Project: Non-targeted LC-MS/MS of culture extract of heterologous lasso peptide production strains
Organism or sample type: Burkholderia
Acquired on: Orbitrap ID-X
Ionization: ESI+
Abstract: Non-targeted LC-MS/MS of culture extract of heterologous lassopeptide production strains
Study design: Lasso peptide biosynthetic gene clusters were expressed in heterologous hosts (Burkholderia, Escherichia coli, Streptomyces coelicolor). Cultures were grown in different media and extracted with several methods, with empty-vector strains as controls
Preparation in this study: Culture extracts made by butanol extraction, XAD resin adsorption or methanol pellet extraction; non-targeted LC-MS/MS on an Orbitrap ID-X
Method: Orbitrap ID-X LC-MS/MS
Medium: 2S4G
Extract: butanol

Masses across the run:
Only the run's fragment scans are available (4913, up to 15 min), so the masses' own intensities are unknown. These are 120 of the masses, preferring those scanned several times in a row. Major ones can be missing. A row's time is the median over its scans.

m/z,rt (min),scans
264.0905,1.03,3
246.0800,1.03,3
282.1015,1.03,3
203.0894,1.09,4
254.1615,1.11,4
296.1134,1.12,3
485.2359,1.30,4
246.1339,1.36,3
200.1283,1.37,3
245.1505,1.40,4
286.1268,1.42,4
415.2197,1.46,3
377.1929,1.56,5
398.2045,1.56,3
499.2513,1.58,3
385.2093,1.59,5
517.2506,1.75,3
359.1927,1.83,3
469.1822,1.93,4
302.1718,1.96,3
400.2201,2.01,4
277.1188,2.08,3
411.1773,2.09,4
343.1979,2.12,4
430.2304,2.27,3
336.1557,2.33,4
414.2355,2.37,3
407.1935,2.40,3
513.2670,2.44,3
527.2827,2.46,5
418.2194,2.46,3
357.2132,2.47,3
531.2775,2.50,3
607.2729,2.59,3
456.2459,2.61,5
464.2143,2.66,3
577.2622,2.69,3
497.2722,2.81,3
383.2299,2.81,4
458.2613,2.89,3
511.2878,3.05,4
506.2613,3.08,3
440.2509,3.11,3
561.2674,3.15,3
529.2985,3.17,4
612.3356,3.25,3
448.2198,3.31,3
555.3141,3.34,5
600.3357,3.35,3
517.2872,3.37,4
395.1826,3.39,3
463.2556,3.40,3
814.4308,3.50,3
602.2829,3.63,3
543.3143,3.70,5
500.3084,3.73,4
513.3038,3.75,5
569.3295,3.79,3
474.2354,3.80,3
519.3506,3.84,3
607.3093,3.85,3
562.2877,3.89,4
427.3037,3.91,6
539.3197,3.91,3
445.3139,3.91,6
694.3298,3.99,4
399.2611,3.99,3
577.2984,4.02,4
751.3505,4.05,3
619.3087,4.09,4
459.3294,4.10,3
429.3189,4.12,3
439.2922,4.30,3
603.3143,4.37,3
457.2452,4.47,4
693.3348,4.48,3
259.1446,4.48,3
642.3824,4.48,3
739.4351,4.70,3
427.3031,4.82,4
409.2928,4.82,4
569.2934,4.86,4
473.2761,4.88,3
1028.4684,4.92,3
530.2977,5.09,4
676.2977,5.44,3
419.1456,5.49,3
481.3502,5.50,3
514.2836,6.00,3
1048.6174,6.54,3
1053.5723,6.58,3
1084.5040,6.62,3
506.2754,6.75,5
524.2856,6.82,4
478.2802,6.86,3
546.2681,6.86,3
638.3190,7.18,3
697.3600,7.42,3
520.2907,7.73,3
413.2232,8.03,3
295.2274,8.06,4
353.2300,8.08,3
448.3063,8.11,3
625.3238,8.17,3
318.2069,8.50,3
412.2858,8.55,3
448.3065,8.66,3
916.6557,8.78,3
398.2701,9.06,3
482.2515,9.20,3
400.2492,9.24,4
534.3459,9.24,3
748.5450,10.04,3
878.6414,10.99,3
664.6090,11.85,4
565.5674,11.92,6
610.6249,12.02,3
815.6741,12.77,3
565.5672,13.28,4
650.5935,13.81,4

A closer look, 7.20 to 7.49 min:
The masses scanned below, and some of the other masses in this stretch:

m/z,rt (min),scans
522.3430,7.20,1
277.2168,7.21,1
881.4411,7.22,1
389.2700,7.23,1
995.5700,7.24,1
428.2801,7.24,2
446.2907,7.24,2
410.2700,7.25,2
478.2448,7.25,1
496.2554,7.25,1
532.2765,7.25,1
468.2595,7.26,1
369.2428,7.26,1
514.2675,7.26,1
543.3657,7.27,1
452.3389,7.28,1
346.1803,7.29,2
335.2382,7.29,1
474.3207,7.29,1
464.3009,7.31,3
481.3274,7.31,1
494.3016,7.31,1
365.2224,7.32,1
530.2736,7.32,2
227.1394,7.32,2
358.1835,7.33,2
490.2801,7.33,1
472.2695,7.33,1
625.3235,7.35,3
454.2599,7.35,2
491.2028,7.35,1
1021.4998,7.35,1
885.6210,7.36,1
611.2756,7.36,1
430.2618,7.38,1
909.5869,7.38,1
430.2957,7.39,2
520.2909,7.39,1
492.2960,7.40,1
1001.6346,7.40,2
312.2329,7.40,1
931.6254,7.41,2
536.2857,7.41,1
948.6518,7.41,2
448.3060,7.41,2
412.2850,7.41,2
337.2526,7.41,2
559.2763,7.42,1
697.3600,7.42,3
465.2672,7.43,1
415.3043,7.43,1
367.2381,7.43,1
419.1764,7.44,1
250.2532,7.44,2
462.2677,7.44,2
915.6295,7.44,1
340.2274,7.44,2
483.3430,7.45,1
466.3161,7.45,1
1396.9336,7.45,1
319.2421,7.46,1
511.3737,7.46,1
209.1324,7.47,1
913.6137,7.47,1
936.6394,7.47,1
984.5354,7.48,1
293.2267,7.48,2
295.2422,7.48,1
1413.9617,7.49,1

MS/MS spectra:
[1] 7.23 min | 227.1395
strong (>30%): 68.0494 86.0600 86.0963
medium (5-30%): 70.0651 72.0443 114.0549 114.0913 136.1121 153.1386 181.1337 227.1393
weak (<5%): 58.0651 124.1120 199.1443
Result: Putatively cyclo(L-Leu-L-4-Hyp) (C11H18N2O3, [M+H]+): C1C(O)CC2C(=O)NC(CC(C)C)C(=O)N12 A positional isomer or stereoisomer could give the same spectrum.
Assigned peaks: m/z 227.1393 precursor; m/z 199.1443 C10H19N2O2+ (loss of CO); m/z 181.1337 C10H17N2O+ (loss of CH2O2); m/z 153.1386 C9H17N2+ (loss of C2H2O3); m/z 136.1121 C9H14N+ (loss of C2H5NO3); m/z 124.1120 C8H14N+; m/z 114.0913 C6H12NO+; m/z 114.0549 C5H8NO2+; m/z 86.0963 C5H12N+; m/z 86.0600 C4H8NO+; m/z 72.0443 C3H6NO+; m/z 70.0651 C4H8N+; m/z 68.0494 C4H6N+; m/z 58.0651 C3H8N+

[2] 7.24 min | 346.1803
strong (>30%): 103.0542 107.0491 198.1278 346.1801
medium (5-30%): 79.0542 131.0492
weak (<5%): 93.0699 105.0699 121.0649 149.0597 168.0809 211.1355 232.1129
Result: Composition C23H24NO2+; not identified further. Estimated probability 0.99.
Assigned peaks: m/z 346.1801 precursor; m/z 198.1278 C14H16N+; m/z 131.0492 C9H7O+; m/z 107.0491 C7H7O+; m/z 105.0699 C8H9+; m/z 103.0542 C8H7+; m/z 79.0542 C6H7+

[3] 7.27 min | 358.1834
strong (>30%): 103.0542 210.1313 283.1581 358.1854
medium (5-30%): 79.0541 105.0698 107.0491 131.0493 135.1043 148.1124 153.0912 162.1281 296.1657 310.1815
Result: Low-mass fragments fit 162.1281 C11H16N+, 148.1124 C10H14N+, 107.0491 C7H7O+, 105.0698 C8H9+, 103.0542 C8H7+, 79.0541 C6H7+.

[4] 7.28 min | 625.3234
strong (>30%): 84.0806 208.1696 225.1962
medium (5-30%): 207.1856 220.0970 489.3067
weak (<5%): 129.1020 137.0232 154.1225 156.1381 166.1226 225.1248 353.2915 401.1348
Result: Ion formula probably C33H45N4O8+. Estimated probability 0.53.
Assigned peaks: m/z 489.3067 C26H41N4O5+; m/z 401.1348 C20H21N2O7+; m/z 225.1962 C13H25N2O+; m/z 220.0970 C12H14NO3+; m/z 208.1696 C13H22NO+; m/z 207.1856 C13H23N2+; m/z 156.1381 C9H18NO+; m/z 84.0806 C5H10N+

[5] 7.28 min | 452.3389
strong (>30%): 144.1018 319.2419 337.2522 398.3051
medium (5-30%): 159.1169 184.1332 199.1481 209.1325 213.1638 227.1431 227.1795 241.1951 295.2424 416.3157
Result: Likely formula C26H45NO5 ([M+H]+, ion C26H46NO5+). Estimated probability 0.96. Class: Steroids and steroid derivatives.
Assigned peaks: m/z 416.3157 C26H42NO3+ (loss of 2 H2O); m/z 398.3051 C26H40NO2+ (loss of 3 H2O); m/z 337.2522 C24H33O+; m/z 319.2419 C24H31+; m/z 241.1951 C18H25+; m/z 227.1795 C17H23+; m/z 227.1431 C16H19O+; m/z 213.1638 C16H21+; m/z 209.1325 C16H17+; m/z 199.1481 C15H19+; m/z 184.1332 C10H18NO2+; m/z 159.1169 C12H15+; m/z 144.1018 C7H14NO2+

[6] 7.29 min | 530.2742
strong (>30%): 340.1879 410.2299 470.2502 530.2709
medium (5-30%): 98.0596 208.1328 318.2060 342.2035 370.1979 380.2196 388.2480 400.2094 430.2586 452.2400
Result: Level 2: C27H41NO8 | [M+Na]+ | CC(=O)OC(C)C=CC(=O)NC1CC(C)C(CC=C(C)C=CC2OC(C)(O)CC3(CO3)C2O)OC1C. (Lipids and lipid-like molecules > Fatty Acyls).
Assigned peaks: m/z 530.2709 precursor; m/z 470.2502 C25H37NNaO6+ (loss of C2H4O2); m/z 452.2400 C25H35NNaO5+ (loss of C2H6O3); m/z 430.2586 C25H36NO5+; m/z 410.2299 C23H33NNaO4+; m/z 400.2094 C21H31NNaO5+; m/z 380.2196 C22H31NNaO3+; m/z 370.1979 C20H29NNaO4+; m/z 342.2035 C19H29NNaO3+; m/z 340.1879 C19H27NNaO3+; m/z 318.2060 C19H28NO3+; m/z 208.1328 C12H18NO2+; m/z 98.0596 C5H8NO+

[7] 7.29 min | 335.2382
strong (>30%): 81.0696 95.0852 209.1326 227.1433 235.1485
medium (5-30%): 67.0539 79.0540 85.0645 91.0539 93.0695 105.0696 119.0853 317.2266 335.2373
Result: Ion formula probably C24H31O+. Possibly formed in the source. Estimated probability 0.85.
Assigned peaks: m/z 335.2373 precursor; m/z 317.2266 C24H29+ (loss of H2O); m/z 235.1485 C18H19+; m/z 227.1433 C16H19O+; m/z 209.1326 C16H17+; m/z 119.0853 C9H11+; m/z 105.0696 C8H9+; m/z 95.0852 C7H11+; m/z 93.0695 C7H9+; m/z 91.0539 C7H7+; m/z 85.0645 C5H9O+; m/z 81.0696 C6H9+; m/z 79.0540 C6H7+; m/z 67.0539 C5H7+

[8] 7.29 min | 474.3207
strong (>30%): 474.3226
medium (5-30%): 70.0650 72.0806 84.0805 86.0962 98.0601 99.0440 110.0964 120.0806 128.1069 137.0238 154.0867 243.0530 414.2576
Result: Comes out with scan 5, and the two masses fit one molecule, C26H45NO5, as [M+H]+ there and [M+Na]+ here. From this scan alone: Low-mass fragments fit 154.0867 C8H12NO2+, 128.1069 C7H14NO+, 120.0806 C8H10N+, 110.0964 C7H12N+, 99.0440 C5H7O2+, 98.0601 C5H8NO+, 86.0962 C5H12N+, 84.0805 C5H10N+, 72.0806 C4H10N+, 70.0650 C4H8N+. Commonly read as 120.0806 (phenylalanine immonium), 86.0962 (leucine or isoleucine immonium), 84.0805 (lysine or pipecolate immonium), though other structures fit.

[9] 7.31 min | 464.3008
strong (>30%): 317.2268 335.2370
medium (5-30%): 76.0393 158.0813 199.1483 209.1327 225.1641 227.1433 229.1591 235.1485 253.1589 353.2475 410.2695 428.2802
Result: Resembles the [M+H]+ spectrum of glycocholic acid (CC(CCC(O)=NCC(=O)O)C1CCC2C3C(O)CC4CC(O)CCC4(C)C3CC(O)C12C, m/z 466.3163); the precursor differs by -H2. Likely C26H41NO6, observed as [M+H]+. Suggests two fewer hydrogens (one more ring or double bond). The formula is firmer than the structure.
Assigned peaks: m/z 428.2802 C26H38NO4+ (loss of 2 H2O); m/z 410.2695 C26H36NO3+ (loss of 3 H2O); m/z 353.2475 C24H33O2+; m/z 335.2370 C24H31O+; m/z 317.2268 C24H29+; m/z 253.1589 C18H21O+; m/z 235.1485 C18H19+; m/z 229.1591 C16H21O+; m/z 227.1433 C16H19O+; m/z 225.1641 C17H21+; m/z 209.1327 C16H17+; m/z 199.1483 C15H19+; m/z 158.0813 C7H12NO3+; m/z 76.0393 C2H6NO2+

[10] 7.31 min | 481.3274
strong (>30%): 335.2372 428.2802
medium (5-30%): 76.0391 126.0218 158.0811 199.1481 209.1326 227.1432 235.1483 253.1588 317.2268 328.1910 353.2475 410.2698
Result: Appears at about the same time as scan 9, and the two masses fit one molecule, C26H41NO6, as [M+H]+ there and [M+NH4]+ here. That would make the ion C26H45N2O6+.
Assigned peaks: m/z 428.2802 C26H38NO4+ (loss of 2 H2O + NH3); m/z 410.2698 C26H36NO3+; m/z 353.2475 C24H33O2+; m/z 335.2372 C24H31O+; m/z 317.2268 C24H29+; m/z 253.1588 C18H21O+; m/z 235.1483 C18H19+; m/z 227.1432 C16H19O+; m/z 209.1326 C16H17+; m/z 199.1481 C15H19+; m/z 158.0811 C7H12NO3+; m/z 76.0391 C2H6NO2+
Ranked candidates for C26H41NO6 [M+NH4]+: 7-oxo-glycodeoxycholate, CC(CCC(=O)NCC(=O)O)C1CCC2C3C(=O)CC4CC(O)CCC4(C)C3CC(O)C12C, p=0.28; none of these, p=0.72

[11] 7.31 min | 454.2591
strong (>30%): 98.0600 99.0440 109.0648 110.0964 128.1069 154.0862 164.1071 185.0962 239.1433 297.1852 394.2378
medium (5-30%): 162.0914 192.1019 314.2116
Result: Tentatively C=C1CC2(CO2)C(O)C(C=CC(C)=CCC2OC(C)C(NC(=O)C=CC(C)OC(C)=O)CC2C)O1 or a related isomer (C27H39NO7, [M+H-2H2O]+). Estimated probability 0.50.
Assigned peaks: m/z 394.2378 C25H32NO3+ (loss of C2H4O2); m/z 314.2116 C20H28NO2+; m/z 297.1852 C20H25O2+; m/z 239.1433 C17H19O+; m/z 192.1019 C11H14NO2+; m/z 185.0962 C13H13O+; m/z 164.1071 C10H14NO+; m/z 162.0914 C10H12NO+; m/z 154.0862 C8H12NO2+; m/z 128.1069 C7H14NO+; m/z 110.0964 C7H12N+; m/z 109.0648 C7H9O+; m/z 99.0440 C5H7O2+; m/z 98.0600 C5H8NO+
Ranked candidates for C27H39NO7 [M+H-2H2O]+: C=C1CC2(CO2)C(O)C(C=CC(C)=CCC2OC(C)C(NC(=O)C=CC(C)OC(C)=O)CC2C)O1, p=0.32; none of these, p=0.68

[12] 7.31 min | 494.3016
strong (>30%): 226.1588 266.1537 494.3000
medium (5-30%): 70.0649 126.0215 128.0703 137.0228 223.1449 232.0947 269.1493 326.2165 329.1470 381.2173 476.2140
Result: Low-mass fragments fit 70.0649 C4H8N+. Commonly read as 70.0649 (proline immonium), though other structures fit.

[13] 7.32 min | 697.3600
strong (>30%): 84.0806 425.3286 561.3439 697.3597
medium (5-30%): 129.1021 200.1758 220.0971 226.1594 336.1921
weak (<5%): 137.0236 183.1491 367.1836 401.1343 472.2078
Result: Low-mass fragments fit 129.1021 C6H13N2O+, 84.0806 C5H10N+. Commonly read as 84.0806 (lysine or pipecolate immonium), though other structures fit.

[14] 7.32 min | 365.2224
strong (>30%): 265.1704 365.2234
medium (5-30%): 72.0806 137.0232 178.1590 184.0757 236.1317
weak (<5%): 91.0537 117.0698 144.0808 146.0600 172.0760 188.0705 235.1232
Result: Formula candidates: C23H29N2O2+ 0.62. The first would be C23H28N2O2 as [M+H]+. Under C23H29N2O2+: assigned product ions: 265.1704 C18H21N2+, 235.1232 C16H15N2+, 188.0705 C11H10NO2+, 184.0757 C12H10NO+, 178.1590 C12H20N+, 172.0760 C11H10NO+, 146.0600 C9H8NO+, 144.0808 C10H10N+, 117.0698 C9H9+, 91.0537 C7H7+, 72.0806 C4H10N+.

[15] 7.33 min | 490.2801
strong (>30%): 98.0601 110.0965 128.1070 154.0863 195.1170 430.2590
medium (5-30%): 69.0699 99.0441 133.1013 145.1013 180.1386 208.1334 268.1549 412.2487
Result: Appears at about the same time as scan 11, and the two masses fit one molecule, C27H39NO7, as [M+H-2H2O]+ there and [M+H]+ here. That would make the ion C27H40NO7+.
Assigned peaks: m/z 430.2590 C25H36NO5+ (loss of C2H4O2); m/z 412.2487 C25H34NO4+ (loss of C2H6O3); m/z 268.1549 C14H22NO4+; m/z 208.1334 C12H18NO2+; m/z 195.1170 C15H15+; m/z 180.1386 C11H18NO+; m/z 154.0863 C8H12NO2+; m/z 145.1013 C11H13+; m/z 133.1013 C10H13+; m/z 128.1070 C7H14NO+; m/z 110.0965 C7H12N+; m/z 99.0441 C5H7O2+; m/z 98.0601 C5H8NO+; m/z 69.0699 C5H9+

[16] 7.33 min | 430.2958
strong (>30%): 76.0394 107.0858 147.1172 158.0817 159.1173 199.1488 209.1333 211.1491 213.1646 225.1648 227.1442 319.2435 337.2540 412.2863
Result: Composition C26H40NO4+; not identified further. Estimated probability 1.00. Class: Steroids and steroid derivatives.
Assigned peaks: m/z 412.2863 C26H38NO3+ (loss of H2O); m/z 337.2540 C24H33O+ (loss of C2H7NO3); m/z 225.1648 C17H21+; m/z 213.1646 C16H21+; m/z 211.1491 C16H19+; m/z 209.1333 C16H17+; m/z 199.1488 C15H19+; m/z 159.1173 C12H15+; m/z 158.0817 C7H12NO3+; m/z 147.1172 C11H15+; m/z 107.0858 C8H11+; m/z 76.0394 C2H6NO2+

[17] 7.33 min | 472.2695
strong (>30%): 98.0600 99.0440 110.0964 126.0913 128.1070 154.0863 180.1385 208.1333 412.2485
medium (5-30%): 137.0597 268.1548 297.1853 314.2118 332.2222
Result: Elutes with scan 11, and the two masses fit one molecule, C27H39NO7, as [M+H-2H2O]+ there and [M+H-H2O]+ here. So this ion is probably C27H38NO6+.
Assigned peaks: m/z 412.2485 C25H34NO4+ (loss of C2H4O2); m/z 332.2222 C20H30NO3+; m/z 314.2118 C20H28NO2+; m/z 297.1853 C20H25O2+; m/z 268.1548 C14H22NO4+; m/z 208.1333 C12H18NO2+; m/z 180.1385 C11H18NO+; m/z 154.0863 C8H12NO2+; m/z 137.0597 C8H9O2+; m/z 128.1070 C7H14NO+; m/z 126.0913 C7H12NO+; m/z 110.0964 C7H12N+; m/z 99.0440 C5H7O2+; m/z 98.0600 C5H8NO+

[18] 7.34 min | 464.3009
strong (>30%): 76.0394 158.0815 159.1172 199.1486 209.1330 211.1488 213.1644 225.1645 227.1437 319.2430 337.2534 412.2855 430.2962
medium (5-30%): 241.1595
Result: Composition C26H42NO6+; not identified further. Estimated probability 0.98. Class: Steroids and steroid derivatives.
Assigned peaks: m/z 337.2534 C24H33O+; m/z 319.2430 C24H31+; m/z 241.1595 C17H21O+; m/z 227.1437 C16H19O+; m/z 225.1645 C17H21+; m/z 213.1644 C16H21+; m/z 211.1488 C16H19+; m/z 209.1330 C16H17+; m/z 199.1486 C15H19+; m/z 159.1172 C12H15+; m/z 158.0815 C7H12NO3+; m/z 76.0394 C2H6NO2+

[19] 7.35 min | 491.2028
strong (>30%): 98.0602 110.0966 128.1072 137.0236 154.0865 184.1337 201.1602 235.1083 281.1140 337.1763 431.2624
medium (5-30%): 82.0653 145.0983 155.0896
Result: Low-mass fragments fit 154.0865 C8H12NO2+, 128.1072 C7H14NO+, 110.0966 C7H12N+, 98.0602 C5H8NO+, 82.0653 C5H8N+. Formula candidates: C24H31N2O9+ 0.25.

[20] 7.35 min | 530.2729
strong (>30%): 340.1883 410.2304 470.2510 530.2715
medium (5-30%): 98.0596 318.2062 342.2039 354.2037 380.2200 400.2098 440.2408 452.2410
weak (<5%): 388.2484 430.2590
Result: Level 2: C27H41NO8 | [M+Na]+ | CC(=O)OC(C)C=CC(=O)NC1CC(C)C(CC=C(C)C=CC2OC(C)(O)CC3(CO3)C2O)OC1C.
Assigned peaks: m/z 530.2715 precursor; m/z 470.2510 C25H37NNaO6+ (loss of C2H4O2); m/z 452.2410 C25H35NNaO5+ (loss of C2H6O3); m/z 430.2590 C25H36NO5+; m/z 410.2304 C23H33NNaO4+; m/z 400.2098 C21H31NNaO5+; m/z 380.2200 C22H31NNaO3+; m/z 354.2037 C20H29NNaO3+; m/z 342.2039 C19H29NNaO3+; m/z 340.1883 C19H27NNaO3+; m/z 318.2062 C19H28NO3+; m/z 98.0596 C5H8NO+

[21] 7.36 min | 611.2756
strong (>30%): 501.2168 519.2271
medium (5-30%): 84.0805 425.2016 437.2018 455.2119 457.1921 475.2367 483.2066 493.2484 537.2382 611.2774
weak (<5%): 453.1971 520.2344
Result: Low-mass fragments fit 84.0805 C5H10N+. Formula candidates: C28H43N4O9S+ 0.18.

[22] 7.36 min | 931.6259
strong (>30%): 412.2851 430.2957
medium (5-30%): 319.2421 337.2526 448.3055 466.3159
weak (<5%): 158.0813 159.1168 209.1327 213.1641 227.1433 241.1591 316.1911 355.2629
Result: Composition C52H87N2O12+; not identified further. Estimated probability 1.00. Class: Steroids and steroid derivatives.
Assigned peaks: m/z 466.3159 C26H44NO6+; m/z 448.3055 C26H42NO5+; m/z 430.2957 C26H40NO4+; m/z 412.2851 C26H38NO3+; m/z 355.2629 C24H35O2+; m/z 337.2526 C24H33O+; m/z 319.2421 C24H31+; m/z 227.1433 C16H19O+

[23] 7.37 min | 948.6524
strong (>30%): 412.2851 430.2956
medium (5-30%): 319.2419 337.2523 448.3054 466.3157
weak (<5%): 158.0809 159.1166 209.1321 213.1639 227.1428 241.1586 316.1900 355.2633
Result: Tentatively glycocholic acid, CC(CCC(=O)NCC(=O)O)C1CCC2C3C(O)CC4CC(O)CCC4(C)C3CC(O)C12C (C26H43NO6, [2M+NH4]+). Another ion of the same compound would help confirm this. Estimated probability 0.64.
Assigned peaks: m/z 466.3157 C26H44NO6+; m/z 448.3054 C26H42NO5+; m/z 430.2956 C26H40NO4+; m/z 412.2851 C26H38NO3+; m/z 337.2523 C24H33O+; m/z 319.2419 C24H31+

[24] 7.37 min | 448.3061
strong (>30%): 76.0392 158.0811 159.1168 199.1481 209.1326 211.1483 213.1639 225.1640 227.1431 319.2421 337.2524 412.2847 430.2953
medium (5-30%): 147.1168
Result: Composition C26H42NO5+; not identified further. Estimated probability 1.00. Class: Steroids and steroid derivatives.
Assigned peaks: m/z 430.2953 C26H40NO4+ (loss of H2O); m/z 412.2847 C26H38NO3+ (loss of 2 H2O); m/z 337.2524 C24H33O+; m/z 319.2421 C24H31+; m/z 227.1431 C16H19O+; m/z 225.1640 C17H21+; m/z 213.1639 C16H21+; m/z 211.1483 C16H19+; m/z 209.1326 C16H17+; m/z 199.1481 C15H19+; m/z 159.1168 C12H15+; m/z 158.0811 C7H12NO3+; m/z 147.1168 C11H15+; m/z 76.0392 C2H6NO2+

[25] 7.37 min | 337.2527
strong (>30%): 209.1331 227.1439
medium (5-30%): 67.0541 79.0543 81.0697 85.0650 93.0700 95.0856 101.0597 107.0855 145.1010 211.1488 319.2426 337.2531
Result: Composition C24H33O+; not identified further. Possibly formed in the source. Estimated probability 0.92.
Assigned peaks: m/z 337.2531 precursor; m/z 319.2426 C24H31+ (loss of H2O); m/z 227.1439 C16H19O+; m/z 211.1488 C16H19+; m/z 209.1331 C16H17+; m/z 145.1010 C11H13+; m/z 107.0855 C8H11+; m/z 95.0856 C7H11+; m/z 93.0700 C7H9+; m/z 85.0650 C5H9O+; m/z 81.0697 C6H9+; m/z 79.0543 C6H7+; m/z 67.0541 C5H7+

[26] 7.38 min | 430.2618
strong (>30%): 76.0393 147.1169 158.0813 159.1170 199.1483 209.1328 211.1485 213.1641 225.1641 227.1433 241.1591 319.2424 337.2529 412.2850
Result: Low-mass fragments fit 159.1170 C12H15+, 158.0813 C7H12NO3+, 147.1169 C11H15+, 76.0393 C2H6NO2+.

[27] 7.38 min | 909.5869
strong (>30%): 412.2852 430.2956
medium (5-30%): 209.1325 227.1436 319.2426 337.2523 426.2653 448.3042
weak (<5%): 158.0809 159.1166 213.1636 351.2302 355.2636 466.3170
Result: Ion formula probably C52H81N2O11+. Another ion of the same compound would help confirm this. Estimated probability 0.61.
Assigned peaks: m/z 466.3170 C26H44NO6+; m/z 448.3042 C26H42NO5+; m/z 430.2956 C26H40NO4+; m/z 426.2653 C26H36NO4+; m/z 412.2852 C26H38NO3+; m/z 355.2636 C24H35O2+; m/z 337.2523 C24H33O+; m/z 319.2426 C24H31+; m/z 227.1436 C16H19O+; m/z 209.1325 C16H17+; m/z 158.0809 C7H12NO3+

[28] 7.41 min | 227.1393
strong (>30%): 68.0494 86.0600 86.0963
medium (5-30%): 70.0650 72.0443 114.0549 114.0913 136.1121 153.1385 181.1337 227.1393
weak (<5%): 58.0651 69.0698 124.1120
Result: Formula C11H18N2O3, ion [M+H]+. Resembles cyclo(L-Leu-L-4-Hyp) (CC(C)CC1NC(=O)C2CC(O)CN2C1=O) but not peak for peak; possibly an isomer. (Carboxylic acids and derivatives).
Assigned peaks: m/z 227.1393 precursor; m/z 181.1337 C10H17N2O+ (loss of CH2O2); m/z 153.1385 C9H17N2+ (loss of C2H2O3); m/z 136.1121 C9H14N+ (loss of C2H5NO3); m/z 124.1120 C8H14N+; m/z 114.0913 C6H12NO+; m/z 114.0549 C5H8NO2+; m/z 86.0963 C5H12N+; m/z 86.0600 C4H8NO+; m/z 72.0443 C3H6NO+; m/z 70.0650 C4H8N+; m/z 69.0698 C5H9+; m/z 68.0494 C4H6N+; m/z 58.0651 C3H8N+

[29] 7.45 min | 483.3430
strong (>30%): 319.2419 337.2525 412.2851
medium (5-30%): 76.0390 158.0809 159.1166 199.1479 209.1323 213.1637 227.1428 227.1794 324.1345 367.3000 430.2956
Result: Comes out with scan 23, and the two masses fit one molecule, C26H43NO6, as [2M+NH4]+ there and [M+NH4]+ here. Tentative: glycocholic acid (C26H43NO6, [M+NH4]+), CC(CCC(O)=NCC(=O)O)C1CCC2C3C(O)CC4CC(O)CCC4(C)C3CC(O)C12C, or a close isomer.
Assigned peaks: m/z 430.2956 C26H40NO4+ (loss of 2 H2O + NH3); m/z 412.2851 C26H38NO3+; m/z 337.2525 C24H33O+; m/z 319.2419 C24H31+; m/z 227.1794 C17H23+; m/z 227.1428 C16H19O+; m/z 213.1637 C16H21+; m/z 209.1323 C16H17+; m/z 199.1479 C15H19+; m/z 159.1166 C12H15+; m/z 158.0809 C7H12NO3+; m/z 76.0390 C2H6NO2+

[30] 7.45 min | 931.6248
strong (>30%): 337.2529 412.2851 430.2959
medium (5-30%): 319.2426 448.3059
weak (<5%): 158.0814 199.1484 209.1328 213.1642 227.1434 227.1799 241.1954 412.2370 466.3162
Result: Comes out with scan 23, and together they fit one molecule, C26H43NO6, as [2M+NH4]+ there and [2M+H]+ here. The ion is then C52H87N2O12+.
Assigned peaks: m/z 466.3162 C26H44NO6+; m/z 448.3059 C26H42NO5+; m/z 430.2959 C26H40NO4+; m/z 412.2851 C26H38NO3+; m/z 337.2529 C24H33O+; m/z 319.2426 C24H31+; m/z 227.1434 C16H19O+; m/z 209.1328 C16H17+

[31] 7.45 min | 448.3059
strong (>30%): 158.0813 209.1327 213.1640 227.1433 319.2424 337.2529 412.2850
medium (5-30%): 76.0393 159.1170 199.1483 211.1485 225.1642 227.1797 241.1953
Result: Composition C26H42NO5+; not identified further. Estimated probability 1.00. Class: Steroids and steroid derivatives.
Assigned peaks: m/z 412.2850 C26H38NO3+ (loss of 2 H2O); m/z 337.2529 C24H33O+; m/z 319.2424 C24H31+; m/z 241.1953 C18H25+; m/z 227.1797 C17H23+; m/z 227.1433 C16H19O+; m/z 225.1642 C17H21+; m/z 213.1640 C16H21+; m/z 211.1485 C16H19+; m/z 209.1327 C16H17+; m/z 199.1483 C15H19+; m/z 159.1170 C12H15+; m/z 158.0813 C7H12NO3+; m/z 76.0393 C2H6NO2+

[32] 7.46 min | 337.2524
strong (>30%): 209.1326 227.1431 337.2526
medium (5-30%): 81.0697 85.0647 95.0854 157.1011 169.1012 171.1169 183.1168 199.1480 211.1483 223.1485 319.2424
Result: Ion formula probably C24H33O+. Possibly formed in the source. Estimated probability 0.84.
Assigned peaks: m/z 337.2526 precursor; m/z 319.2424 C24H31+ (loss of H2O); m/z 227.1431 C16H19O+; m/z 223.1485 C17H19+; m/z 211.1483 C16H19+; m/z 209.1326 C16H17+; m/z 199.1480 C15H19+; m/z 183.1168 C14H15+; m/z 171.1169 C13H15+; m/z 169.1012 C13H13+; m/z 157.1011 C12H13+; m/z 95.0854 C7H11+; m/z 85.0647 C5H9O+; m/z 81.0697 C6H9+

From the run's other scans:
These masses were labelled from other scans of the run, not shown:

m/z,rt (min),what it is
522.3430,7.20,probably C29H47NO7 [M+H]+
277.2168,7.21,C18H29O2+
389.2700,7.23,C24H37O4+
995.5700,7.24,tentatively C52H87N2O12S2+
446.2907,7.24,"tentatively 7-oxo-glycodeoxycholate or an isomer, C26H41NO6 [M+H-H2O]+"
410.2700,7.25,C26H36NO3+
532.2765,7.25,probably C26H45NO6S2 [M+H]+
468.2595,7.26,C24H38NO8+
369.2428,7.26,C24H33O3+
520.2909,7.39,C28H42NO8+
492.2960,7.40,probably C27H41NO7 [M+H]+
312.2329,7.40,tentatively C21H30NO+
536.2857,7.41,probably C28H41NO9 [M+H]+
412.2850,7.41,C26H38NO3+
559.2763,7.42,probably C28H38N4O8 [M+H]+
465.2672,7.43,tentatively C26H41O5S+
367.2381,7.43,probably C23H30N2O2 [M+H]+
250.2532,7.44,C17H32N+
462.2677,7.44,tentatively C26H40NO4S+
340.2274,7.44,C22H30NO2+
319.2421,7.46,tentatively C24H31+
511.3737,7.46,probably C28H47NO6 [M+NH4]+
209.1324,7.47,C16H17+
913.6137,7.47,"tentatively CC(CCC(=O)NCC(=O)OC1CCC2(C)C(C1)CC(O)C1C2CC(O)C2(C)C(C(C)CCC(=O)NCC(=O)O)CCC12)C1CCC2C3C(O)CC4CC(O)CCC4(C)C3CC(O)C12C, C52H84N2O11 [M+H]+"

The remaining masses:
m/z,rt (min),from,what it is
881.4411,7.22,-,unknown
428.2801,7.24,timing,probably [M+H-2H2O]+ of the molecule that gives 446.2907 (tentatively 7-oxo-glycodeoxycholate or an isomer)
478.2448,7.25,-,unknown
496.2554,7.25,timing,probably [M+H-2H2O]+ of the molecule that gives 532.2765 (C26H45NO6S2)
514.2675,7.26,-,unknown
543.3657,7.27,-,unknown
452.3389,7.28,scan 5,probably C26H45NO5 [M+H]+
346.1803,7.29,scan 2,C23H24NO2+
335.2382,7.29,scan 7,tentatively C24H31O+
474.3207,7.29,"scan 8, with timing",probably [M+Na]+ of the molecule that gives 452.3389 (C26H45NO5)
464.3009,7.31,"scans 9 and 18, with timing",probably [M+H]+ of the molecule that gives 446.2907 (tentatively 7-oxo-glycodeoxycholate or an isomer)
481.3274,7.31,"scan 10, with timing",probably [M+NH4]+ of the molecule that gives 446.2907 (tentatively 7-oxo-glycodeoxycholate or an isomer)
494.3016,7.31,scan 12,unknown
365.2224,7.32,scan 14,unknown
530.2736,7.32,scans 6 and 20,"putatively CC(=O)OC(C)C=CC(=O)NC1CC(C)C(CC=C(C)C=CC2OC(C)(O)CC3(CO3)C2O)OC1C, C27H41NO8 [M+Na]+"
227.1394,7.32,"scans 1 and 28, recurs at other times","putatively cyclo(L-Leu-L-4-Hyp) or an isomer, C11H18N2O3 [M+H]+ (perhaps background, or a peak's tail)"
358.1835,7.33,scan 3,unknown
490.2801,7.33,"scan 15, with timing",probably [M+H]+ of the molecule that gives 454.2599 (C27H39NO7)
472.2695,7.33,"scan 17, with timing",probably [M+H-H2O]+ of the molecule that gives 454.2599 (C27H39NO7)
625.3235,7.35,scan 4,tentatively C33H45N4O8+
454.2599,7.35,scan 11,"tentatively C=C1CC2(CO2)C(O)C(C=CC(C)=CCC2OC(C)C(NC(=O)C=CC(C)OC(C)=O)CC2C)O1 or an isomer, C27H39NO7 [M+H-2H2O]+"
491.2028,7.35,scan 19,unknown
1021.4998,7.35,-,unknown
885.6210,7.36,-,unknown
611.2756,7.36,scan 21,unknown
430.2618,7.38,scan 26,unknown
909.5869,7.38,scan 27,tentatively C52H81N2O11+
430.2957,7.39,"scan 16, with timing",probably [M+H-2H2O]+ of the molecule that gives 483.3430 (tentatively glycocholic acid or an isomer)
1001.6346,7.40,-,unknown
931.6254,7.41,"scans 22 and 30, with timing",probably [2M+H]+ of the molecule that gives 483.3430 (tentatively glycocholic acid or an isomer)
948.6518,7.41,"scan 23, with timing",probably [2M+NH4]+ of the molecule that gives 483.3430 (tentatively glycocholic acid or an isomer)
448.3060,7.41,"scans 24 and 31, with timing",probably [M+H-H2O]+ of the molecule that gives 483.3430 (tentatively glycocholic acid or an isomer)
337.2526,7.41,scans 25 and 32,C24H33O+
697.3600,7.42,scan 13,unknown
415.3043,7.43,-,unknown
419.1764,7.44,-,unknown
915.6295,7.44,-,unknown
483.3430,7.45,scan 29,"tentatively glycocholic acid or an isomer, C26H43NO6 [M+NH4]+"
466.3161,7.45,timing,probably [M+H]+ of the molecule that gives 483.3430 (tentatively glycocholic acid or an isomer)
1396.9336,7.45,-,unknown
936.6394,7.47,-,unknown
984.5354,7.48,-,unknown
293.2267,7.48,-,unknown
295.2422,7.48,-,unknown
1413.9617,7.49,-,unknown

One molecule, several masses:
- At 7.24 min, 4 masses probably come from one molecule, tentatively 7-oxo-glycodeoxycholate or an isomer (C26H41NO6): 446.2907 [M+H-H2O]+, 464.3009 [M+H]+, 481.3274 [M+NH4]+ and 428.2801 [M+H-2H2O]+.
- At 7.25 min, 2 masses probably come from one molecule, C26H45NO6S2: 532.2765 [M+H]+ and 496.2554 [M+H-2H2O]+.
- At 7.28 min, 2 masses probably come from one molecule, C26H45NO5: 452.3389 [M+H]+ and 474.3207 [M+Na]+.
- At 7.35 min, 3 masses probably come from one molecule, tentatively C=C1CC2(CO2)C(O)C(C=CC(C)=CCC2OC(C)C(NC(=O)C=CC(C)OC(C)=O)CC2C)O1 or an isomer (C27H39NO7): 454.2599 [M+H-2H2O]+, 490.2801 [M+H]+ and 472.2695 [M+H-H2O]+.
- At 7.45 min, 6 masses probably come from one molecule, tentatively glycocholic acid or an isomer (C26H43NO6): 483.3430 [M+NH4]+, 466.3161 [M+H]+, 448.3060 [M+H-H2O]+, 430.2957 [M+H-2H2O]+, 931.6254 [2M+H]+ and 948.6518 [2M+NH4]+.